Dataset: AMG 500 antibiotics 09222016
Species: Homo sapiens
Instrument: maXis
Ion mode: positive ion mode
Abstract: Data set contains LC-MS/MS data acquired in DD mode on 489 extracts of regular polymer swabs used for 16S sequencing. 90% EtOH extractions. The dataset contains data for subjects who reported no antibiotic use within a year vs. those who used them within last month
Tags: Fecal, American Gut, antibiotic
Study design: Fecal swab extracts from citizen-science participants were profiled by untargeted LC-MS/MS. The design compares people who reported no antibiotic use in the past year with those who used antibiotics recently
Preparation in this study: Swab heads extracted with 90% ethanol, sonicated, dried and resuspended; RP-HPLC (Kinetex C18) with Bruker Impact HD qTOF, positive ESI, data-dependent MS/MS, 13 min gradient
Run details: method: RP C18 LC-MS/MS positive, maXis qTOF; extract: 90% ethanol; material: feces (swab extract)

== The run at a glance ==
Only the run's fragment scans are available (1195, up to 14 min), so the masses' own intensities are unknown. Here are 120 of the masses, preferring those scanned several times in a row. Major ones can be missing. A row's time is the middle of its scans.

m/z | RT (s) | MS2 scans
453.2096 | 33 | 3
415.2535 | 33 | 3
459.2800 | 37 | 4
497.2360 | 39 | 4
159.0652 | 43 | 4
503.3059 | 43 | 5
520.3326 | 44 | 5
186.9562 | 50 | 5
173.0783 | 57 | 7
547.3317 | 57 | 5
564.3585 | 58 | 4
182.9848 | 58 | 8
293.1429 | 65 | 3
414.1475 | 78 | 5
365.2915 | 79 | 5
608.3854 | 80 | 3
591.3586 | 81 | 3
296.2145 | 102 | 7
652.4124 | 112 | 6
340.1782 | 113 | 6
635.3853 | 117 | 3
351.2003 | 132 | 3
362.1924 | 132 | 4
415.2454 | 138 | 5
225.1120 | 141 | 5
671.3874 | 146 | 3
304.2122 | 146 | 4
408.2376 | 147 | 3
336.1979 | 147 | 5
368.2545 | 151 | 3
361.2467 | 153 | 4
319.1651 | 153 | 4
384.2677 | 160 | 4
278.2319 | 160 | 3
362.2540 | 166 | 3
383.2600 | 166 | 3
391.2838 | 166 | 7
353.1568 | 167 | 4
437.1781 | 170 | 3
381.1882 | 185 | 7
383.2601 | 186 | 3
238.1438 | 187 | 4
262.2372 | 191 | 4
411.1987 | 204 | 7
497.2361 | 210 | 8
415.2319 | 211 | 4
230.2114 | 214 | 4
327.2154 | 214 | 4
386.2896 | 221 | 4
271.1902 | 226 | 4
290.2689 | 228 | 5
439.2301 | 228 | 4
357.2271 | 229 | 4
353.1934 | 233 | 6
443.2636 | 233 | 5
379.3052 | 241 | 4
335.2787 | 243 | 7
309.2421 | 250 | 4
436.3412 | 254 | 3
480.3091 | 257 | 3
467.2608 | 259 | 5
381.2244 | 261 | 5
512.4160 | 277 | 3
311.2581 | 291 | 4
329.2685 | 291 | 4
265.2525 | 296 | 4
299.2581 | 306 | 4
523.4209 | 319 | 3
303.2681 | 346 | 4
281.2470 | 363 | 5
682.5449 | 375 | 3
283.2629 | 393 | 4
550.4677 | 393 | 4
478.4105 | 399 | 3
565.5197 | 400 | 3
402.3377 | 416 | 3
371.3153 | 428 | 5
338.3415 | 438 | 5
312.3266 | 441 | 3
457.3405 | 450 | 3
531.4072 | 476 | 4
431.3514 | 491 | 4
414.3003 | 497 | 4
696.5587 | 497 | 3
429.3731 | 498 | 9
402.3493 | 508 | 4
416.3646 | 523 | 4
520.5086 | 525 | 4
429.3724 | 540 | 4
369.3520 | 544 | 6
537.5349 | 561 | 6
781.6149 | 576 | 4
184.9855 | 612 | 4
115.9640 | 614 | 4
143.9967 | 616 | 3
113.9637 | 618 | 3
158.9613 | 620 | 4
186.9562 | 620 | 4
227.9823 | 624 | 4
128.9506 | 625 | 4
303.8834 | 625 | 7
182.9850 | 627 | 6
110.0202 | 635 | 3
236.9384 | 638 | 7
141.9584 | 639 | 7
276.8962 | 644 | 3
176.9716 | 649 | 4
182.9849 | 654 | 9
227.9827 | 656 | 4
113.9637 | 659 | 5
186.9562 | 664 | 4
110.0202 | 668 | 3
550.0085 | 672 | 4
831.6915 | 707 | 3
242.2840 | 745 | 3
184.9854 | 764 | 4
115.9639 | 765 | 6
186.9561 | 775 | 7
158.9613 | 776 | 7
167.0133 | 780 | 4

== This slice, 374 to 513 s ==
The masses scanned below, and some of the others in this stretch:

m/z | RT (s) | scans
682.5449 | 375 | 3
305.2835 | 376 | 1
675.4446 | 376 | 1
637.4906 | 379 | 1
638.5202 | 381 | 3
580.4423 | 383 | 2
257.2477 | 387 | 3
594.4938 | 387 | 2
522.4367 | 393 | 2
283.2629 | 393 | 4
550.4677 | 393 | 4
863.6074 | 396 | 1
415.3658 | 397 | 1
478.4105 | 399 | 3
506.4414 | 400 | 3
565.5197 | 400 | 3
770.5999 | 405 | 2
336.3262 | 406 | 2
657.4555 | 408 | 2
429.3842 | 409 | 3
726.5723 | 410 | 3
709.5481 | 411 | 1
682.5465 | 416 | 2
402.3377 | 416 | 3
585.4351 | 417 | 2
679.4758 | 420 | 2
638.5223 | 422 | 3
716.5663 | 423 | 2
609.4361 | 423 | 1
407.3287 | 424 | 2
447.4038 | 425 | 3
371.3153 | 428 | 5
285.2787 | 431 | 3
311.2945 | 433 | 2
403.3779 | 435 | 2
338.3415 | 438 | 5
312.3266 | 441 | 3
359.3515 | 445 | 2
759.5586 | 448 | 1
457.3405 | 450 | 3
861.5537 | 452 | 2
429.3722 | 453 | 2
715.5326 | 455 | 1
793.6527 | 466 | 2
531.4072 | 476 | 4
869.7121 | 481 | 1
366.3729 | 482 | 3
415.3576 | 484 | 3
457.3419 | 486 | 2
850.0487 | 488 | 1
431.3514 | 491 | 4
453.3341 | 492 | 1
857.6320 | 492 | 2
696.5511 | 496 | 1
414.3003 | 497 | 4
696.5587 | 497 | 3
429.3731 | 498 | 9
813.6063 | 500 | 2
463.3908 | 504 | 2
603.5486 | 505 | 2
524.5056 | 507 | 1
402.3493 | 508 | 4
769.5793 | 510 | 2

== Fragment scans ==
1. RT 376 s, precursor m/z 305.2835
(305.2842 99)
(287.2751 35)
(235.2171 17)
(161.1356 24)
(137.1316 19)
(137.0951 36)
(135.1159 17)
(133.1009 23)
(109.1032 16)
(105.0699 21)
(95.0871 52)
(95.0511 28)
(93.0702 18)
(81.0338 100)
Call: Tentative composition C21H37O+. This scan alone may not settle the call.

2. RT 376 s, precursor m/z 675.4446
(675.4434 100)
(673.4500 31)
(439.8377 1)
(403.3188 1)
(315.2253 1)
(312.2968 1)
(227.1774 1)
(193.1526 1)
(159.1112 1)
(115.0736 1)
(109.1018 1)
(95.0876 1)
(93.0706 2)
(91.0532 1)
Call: Tentative composition C34H68KO10+. Another ion of the same compound would help confirm this.

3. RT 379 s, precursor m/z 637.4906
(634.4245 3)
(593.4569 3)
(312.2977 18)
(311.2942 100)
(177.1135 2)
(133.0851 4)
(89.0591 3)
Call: Tentatively CCCCCCCCCCCCCCCCCC(=O)OCCOCCOCCOCCOCCOCCOCCOCCO or a related isomer (C34H68O10, [M+H]+). Class: Fatty Acyls.
Annotated peaks: 311.2942: C20H39O2+

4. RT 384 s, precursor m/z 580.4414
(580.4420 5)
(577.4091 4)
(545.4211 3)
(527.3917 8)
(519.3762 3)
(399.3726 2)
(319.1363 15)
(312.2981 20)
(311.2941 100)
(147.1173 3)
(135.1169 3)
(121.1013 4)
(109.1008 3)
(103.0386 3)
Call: Tentatively CCCCCCCCCCCCCCCCCC(=O)OCCOCCOCCOCCOCCOCC(=O)O or a related isomer (C30H58O9, [M+NH4]+).
Annotated peaks: 580.4420: precursor | 311.2941: C20H39O2+

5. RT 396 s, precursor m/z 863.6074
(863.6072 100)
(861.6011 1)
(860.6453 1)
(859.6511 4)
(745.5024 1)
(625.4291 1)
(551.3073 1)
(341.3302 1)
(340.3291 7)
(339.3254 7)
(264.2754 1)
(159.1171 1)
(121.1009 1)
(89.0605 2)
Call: Fragments with one fitting formula: 159.1171 C12H15+, 121.1009 C9H13+.

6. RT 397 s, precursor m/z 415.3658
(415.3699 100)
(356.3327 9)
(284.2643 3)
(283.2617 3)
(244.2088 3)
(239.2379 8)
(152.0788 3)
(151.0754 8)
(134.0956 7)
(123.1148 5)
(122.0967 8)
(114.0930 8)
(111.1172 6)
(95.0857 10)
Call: Fragments with one fitting formula: 151.0754 C9H11O2+, 122.0967 C8H12N+, 111.1172 C8H15+, 95.0857 C7H11+.

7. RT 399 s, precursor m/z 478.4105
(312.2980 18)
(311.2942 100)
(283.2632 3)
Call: The ion is C26H56NO6+. Some main peaks are unassigned, so the spectrum may be mixed.

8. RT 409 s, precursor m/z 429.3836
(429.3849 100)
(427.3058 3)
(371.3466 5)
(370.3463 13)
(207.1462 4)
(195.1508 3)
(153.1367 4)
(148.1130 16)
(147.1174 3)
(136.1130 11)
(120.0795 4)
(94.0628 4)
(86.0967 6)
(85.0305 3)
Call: Fragments with one fitting formula: 86.0967 C5H12N+.

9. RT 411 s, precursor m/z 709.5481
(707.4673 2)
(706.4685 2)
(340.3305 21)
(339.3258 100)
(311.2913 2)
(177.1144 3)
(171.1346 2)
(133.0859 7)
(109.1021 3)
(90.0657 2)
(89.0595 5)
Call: Tentative composition C38H77O11+. Another ion of the same compound would help confirm this.
Annotated peaks: 339.3258: C22H43O2+

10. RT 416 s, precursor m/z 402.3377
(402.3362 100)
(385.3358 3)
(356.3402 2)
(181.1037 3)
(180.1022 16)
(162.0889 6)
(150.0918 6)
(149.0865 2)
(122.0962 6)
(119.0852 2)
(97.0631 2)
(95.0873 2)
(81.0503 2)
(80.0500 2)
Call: Fragments with one fitting formula: 150.0918 C9H12NO+, 122.0962 C8H12N+, 119.0852 C9H11+, 80.0500 C5H6N+. Tentative formulas, best first: C26H44NO2+, score 0.38.

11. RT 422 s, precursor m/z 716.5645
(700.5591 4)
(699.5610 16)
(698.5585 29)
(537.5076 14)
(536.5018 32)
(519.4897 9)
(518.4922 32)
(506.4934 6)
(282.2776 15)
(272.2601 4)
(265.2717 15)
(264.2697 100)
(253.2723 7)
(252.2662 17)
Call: The ion is C40H78NO9+.

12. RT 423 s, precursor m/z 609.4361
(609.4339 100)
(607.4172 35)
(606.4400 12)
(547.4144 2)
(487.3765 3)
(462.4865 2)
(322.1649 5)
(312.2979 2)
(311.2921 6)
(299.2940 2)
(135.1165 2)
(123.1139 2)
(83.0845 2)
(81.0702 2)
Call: Tentative composition C35H61O8+.

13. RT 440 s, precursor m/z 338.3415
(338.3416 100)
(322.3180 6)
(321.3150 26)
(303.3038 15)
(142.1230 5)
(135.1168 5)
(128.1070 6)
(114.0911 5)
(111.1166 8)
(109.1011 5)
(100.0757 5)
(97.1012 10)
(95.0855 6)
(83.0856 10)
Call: [M+H]+ of FA 22:1 amide, C22H43NO; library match, given at the level the spectrum supports. Double-bond position and branching are not determined.
Annotated peaks: 338.3416: precursor | 321.3150: C22H41O+ (NH3 lost) | 303.3038: C22H39+ (H2O + NH3 lost) | 142.1230: C8H16NO+ | 135.1168: C10H15+ | 128.1070: C7H14NO+ | 114.0911: C6H12NO+ | 111.1166: C8H15+ | 109.1011: C8H13+ | 100.0757: C5H10NO+ | 97.1012: C7H13+ | 95.0855: C7H11+ | 83.0856: C6H11+

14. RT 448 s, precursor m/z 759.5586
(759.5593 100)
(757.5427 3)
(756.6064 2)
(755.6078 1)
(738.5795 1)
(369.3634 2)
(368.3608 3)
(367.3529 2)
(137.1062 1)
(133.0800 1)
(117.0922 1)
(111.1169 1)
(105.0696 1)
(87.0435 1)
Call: Tentative composition C40H80NaO11+. Another ion of the same compound would help confirm this.

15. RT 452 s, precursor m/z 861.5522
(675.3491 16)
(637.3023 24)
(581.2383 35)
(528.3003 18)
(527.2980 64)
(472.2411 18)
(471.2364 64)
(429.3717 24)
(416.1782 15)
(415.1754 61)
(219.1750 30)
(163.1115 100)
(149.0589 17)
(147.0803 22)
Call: Fragments with one fitting formula: 163.1115 C11H15O+.

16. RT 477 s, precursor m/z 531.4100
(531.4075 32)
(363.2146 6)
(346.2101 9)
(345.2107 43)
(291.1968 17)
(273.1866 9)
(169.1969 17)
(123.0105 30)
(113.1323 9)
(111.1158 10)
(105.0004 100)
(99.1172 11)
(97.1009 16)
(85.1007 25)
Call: C30H58O5S, [M+H]+, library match (level 2). SMILES CCCCCCCCCCCCOC(=O)CCSCCC(=O)OCCCCCCC(O)CCCCC Chain isomers are possible.
Annotated peaks: 531.4075: precursor | 123.0105: C3H7O3S+ | 113.1323: C8H17+ | 111.1158: C8H15+ | 105.0004: C3H5O2S+ | 99.1172: C7H15+ | 97.1009: C7H13+ | 85.1007: C6H13+

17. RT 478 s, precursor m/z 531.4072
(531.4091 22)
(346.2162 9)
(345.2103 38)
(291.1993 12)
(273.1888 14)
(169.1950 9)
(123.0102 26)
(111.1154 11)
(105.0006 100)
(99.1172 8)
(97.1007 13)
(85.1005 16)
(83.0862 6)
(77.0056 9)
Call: C30H58O5S, [M+H]+, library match (level 2). SMILES C(CCCCC)CCCCCCOC(=O)CCSCCC(=O)OCCCCCCC(O)CCCCC Chain, branch and double-bond positions are not determined.
Annotated peaks: 531.4091: precursor | 345.2103: C18H33O4S+ | 291.1993: C15H31O3S+ | 273.1888: C15H29O2S+ | 169.1950: C12H25+ | 123.0102: C3H7O3S+ | 105.0006: C3H5O2S+ | 99.1172: C7H15+ | 97.1007: C7H13+ | 85.1005: C6H13+ | 83.0862: C6H11+ | 77.0056: C2H5OS+

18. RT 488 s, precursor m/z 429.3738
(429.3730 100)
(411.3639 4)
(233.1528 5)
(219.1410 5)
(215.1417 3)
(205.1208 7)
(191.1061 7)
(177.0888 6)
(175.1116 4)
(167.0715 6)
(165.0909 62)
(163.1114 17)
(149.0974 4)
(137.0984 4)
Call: The ion is C29H49O2+. Class: Prenol lipids.
Annotated peaks: 429.3730: precursor | 233.1528: C15H21O2+ | 191.1061: C12H15O2+ | 175.1116: C12H15O+ | 165.0909: C10H13O2+ | 163.1114: C11H15O+
Chance of each structure: Cc1c(C)c2c(c(C)c1O)C=CC(C)(CCCC(C)CCCC(C)CCCC(C)C)O2 as [M+H]+ 0.12 | Tocopherylquinone, CC1=C(C)C(=O)C(CCC(C)(O)CCCC(C)CCCC(C)CCCC(C)C)=C(C)C1=O as [M+H-H2O]+ 0.09 | Cc1c(C)c2c(c(C)c1O)CCC(C)(CCCC(C)CCCC(C)CCCC(C)(C)O)O2 as [M+H-H2O]+ 0.04 | 13-hydroxy-alpha-tocopherol, Cc1c(C)c2c(c(C)c1O)CCC(C)(CCCC(C)CCCC(C)CCCC(C)CO)O2 as [M+H-H2O]+ 0.03 | none of these 0.72

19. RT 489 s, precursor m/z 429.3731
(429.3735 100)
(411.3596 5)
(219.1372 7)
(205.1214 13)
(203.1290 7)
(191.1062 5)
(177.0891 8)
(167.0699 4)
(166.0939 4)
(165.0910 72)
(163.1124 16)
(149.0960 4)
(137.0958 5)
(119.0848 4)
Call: The ion is C29H49O2+.
Annotated peaks: 429.3735: precursor | 219.1372: C14H19O2+ | 205.1214: C13H17O2+ | 191.1062: C12H15O2+ | 165.0910: C10H13O2+ | 163.1124: C11H15O+ | 149.0960: C10H13O+ | 137.0958: C9H13O+ | 119.0848: C9H11+
Chance of each structure for C29H48O2 [M+H]+: Cc1c(C)c2c(c(C)c1O)CCC(C)(C=CCC(C)CCCC(C)CCCC(C)C)O2 0.26 | none of these 0.74

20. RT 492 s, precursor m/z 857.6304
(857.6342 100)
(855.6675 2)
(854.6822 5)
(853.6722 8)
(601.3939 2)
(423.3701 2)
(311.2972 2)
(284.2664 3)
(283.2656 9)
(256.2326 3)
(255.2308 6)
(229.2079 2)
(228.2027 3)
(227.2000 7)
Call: Tentative composition C46H90NaO12+.

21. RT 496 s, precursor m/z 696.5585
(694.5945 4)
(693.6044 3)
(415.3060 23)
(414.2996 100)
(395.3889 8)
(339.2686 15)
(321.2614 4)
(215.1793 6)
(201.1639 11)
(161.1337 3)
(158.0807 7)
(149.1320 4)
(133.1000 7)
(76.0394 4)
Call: Tentative composition C44H74NO5+.
Annotated peaks: 414.2996: C26H40NO3+ | 395.3889: C26H51O2+ | 339.2686: C24H35O+ | 215.1793: C16H23+ | 201.1639: C15H21+ | 158.0807: C7H12NO3+

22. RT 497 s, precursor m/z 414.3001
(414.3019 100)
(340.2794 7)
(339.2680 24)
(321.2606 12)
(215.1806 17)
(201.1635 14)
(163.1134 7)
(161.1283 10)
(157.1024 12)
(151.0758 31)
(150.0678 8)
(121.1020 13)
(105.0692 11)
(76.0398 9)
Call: The ion is C26H40NO3+.
Annotated peaks: 414.3019: precursor | 339.2680: C24H35O+ (C2H5NO2 lost) | 201.1635: C15H21+ | 151.0758: C9H11O2+ | 150.0678: C9H10O2+• | 121.1020: C9H13+ | 105.0692: C8H9+ | 76.0398: C2H6NO2+

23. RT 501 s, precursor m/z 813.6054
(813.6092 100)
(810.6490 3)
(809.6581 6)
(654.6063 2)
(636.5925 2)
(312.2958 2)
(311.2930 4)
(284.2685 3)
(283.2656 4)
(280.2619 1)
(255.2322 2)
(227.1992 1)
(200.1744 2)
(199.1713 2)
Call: Tentative composition C44H86NaO11+. Another ion of the same compound would help confirm this.

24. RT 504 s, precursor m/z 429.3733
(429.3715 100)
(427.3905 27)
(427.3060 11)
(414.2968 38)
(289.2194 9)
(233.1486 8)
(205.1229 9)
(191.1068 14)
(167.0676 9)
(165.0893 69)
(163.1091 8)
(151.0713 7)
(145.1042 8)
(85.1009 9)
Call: The ion is C29H49O2+. This scan alone may not settle the call. Some main peaks are unassigned, so the spectrum may be mixed.

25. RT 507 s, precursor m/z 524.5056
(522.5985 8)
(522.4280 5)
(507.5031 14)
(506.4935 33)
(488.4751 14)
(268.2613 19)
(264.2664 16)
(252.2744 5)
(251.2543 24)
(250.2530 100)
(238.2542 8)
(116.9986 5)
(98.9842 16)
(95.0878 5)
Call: Likely formula C33H65NO3 ([M+H]+, ion C33H66NO3+). This scan alone may not settle the call.
Annotated peaks: 506.4935: C33H64NO2+ (H2O lost) | 250.2530: C17H32N+

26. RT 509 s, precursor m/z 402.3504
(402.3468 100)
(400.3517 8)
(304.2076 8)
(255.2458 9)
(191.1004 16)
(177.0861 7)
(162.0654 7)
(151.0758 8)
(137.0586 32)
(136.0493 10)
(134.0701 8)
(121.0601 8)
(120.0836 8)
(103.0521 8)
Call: Fragments with one fitting formula: 151.0758 C9H11O2+.

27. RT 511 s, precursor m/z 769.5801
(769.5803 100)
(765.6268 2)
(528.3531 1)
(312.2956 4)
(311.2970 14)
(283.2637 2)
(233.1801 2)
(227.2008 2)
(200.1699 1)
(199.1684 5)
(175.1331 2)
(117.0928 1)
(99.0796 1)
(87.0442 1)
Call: Fragments with one fitting formula: 87.0442 C4H7O2+.

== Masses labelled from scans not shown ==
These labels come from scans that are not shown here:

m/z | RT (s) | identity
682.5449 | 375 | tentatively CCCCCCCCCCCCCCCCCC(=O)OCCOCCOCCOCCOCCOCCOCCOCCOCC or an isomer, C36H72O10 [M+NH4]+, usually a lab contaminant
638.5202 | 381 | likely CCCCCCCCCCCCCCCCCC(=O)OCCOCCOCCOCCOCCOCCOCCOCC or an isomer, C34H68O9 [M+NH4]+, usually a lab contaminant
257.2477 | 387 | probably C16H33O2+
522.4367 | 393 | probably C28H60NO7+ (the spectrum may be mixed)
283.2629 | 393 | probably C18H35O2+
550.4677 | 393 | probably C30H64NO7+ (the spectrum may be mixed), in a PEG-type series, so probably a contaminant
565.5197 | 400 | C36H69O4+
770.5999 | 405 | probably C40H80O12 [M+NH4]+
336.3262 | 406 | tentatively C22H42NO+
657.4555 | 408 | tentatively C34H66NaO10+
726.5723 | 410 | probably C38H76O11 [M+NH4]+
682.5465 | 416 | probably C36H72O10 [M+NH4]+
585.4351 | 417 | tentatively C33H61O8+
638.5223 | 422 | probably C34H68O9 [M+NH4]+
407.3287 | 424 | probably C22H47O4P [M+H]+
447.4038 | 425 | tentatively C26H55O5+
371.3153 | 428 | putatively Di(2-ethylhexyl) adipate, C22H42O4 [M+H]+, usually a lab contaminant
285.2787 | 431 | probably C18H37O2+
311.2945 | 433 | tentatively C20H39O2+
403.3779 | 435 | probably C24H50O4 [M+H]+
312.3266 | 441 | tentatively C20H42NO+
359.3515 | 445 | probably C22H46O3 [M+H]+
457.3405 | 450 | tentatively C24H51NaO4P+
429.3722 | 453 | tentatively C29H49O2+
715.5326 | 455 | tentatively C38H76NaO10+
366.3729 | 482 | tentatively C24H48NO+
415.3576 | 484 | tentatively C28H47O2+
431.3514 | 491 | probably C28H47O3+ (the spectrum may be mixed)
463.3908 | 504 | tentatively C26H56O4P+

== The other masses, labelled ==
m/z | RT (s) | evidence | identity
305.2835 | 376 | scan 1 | tentatively C21H37O+
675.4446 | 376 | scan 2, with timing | probably [M+K]+ of the molecule that gives 637.4906 (C34H68O10), usually a lab contaminant
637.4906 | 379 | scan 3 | tentatively CCCCCCCCCCCCCCCCCC(=O)OCCOCCOCCOCCOCCOCCOCCOCCO or an isomer, C34H68O10 [M+H]+, usually a lab contaminant
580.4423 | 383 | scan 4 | tentatively CCCCCCCCCCCCCCCCCC(=O)OCCOCCOCCOCCOCCOCC(=O)O or an isomer, C30H58O9 [M+NH4]+, usually a lab contaminant
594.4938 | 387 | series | likely a PEG-type polymer or detergent, in a series 44.026 Da apart in neutral mass
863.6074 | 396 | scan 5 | unassigned
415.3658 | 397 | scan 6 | unassigned
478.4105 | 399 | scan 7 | probably C26H56NO6+ (the spectrum may be mixed)
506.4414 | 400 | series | likely a PEG-type polymer or detergent, in a series 44.026 Da apart in neutral mass
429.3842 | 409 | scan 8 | unassigned
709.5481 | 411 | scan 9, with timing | probably [M+H]+ of the molecule that gives 726.5723 (C38H76O11)
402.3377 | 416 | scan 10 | unassigned
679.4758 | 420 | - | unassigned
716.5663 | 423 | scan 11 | probably C40H78NO9+
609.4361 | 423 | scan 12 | tentatively C35H61O8+
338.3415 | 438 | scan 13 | putatively FA 22:1 amide, C22H43NO [M+H]+, usually a lab contaminant
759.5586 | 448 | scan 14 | tentatively C40H80NaO11+
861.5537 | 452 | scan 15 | unassigned
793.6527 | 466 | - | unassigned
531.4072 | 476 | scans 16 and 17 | putatively CCCCCCCCCCCCOC(=O)CCSCCC(=O)OCCCCCCC(O)CCCCC or an isomer, C30H58O5S [M+H]+, usually a lab contaminant
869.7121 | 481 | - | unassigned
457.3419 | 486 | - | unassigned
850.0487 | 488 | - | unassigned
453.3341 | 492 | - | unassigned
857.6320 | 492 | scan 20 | tentatively C46H90NaO12+
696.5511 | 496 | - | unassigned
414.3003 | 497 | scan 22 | C26H40NO3+
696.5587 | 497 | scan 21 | tentatively C44H74NO5+
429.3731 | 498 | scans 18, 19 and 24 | C29H49O2+
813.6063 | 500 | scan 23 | tentatively C44H86NaO11+
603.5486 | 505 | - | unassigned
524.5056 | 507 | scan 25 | probably C33H65NO3 [M+H]+
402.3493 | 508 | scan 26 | unassigned
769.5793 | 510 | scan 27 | unassigned

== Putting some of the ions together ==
- At 379 s, 2 masses probably come from one molecule, tentatively CCCCCCCCCCCCCCCCCC(=O)OCCOCCOCCOCCOCCOCCOCCOCCO or an isomer (C34H68O10), usually a lab contaminant: 637.4906 [M+H]+ and 675.4446 [M+K]+.
- At 410 s, 2 masses probably come from one molecule, C38H76O11: 726.5723 [M+NH4]+ and 709.5481 [M+H]+.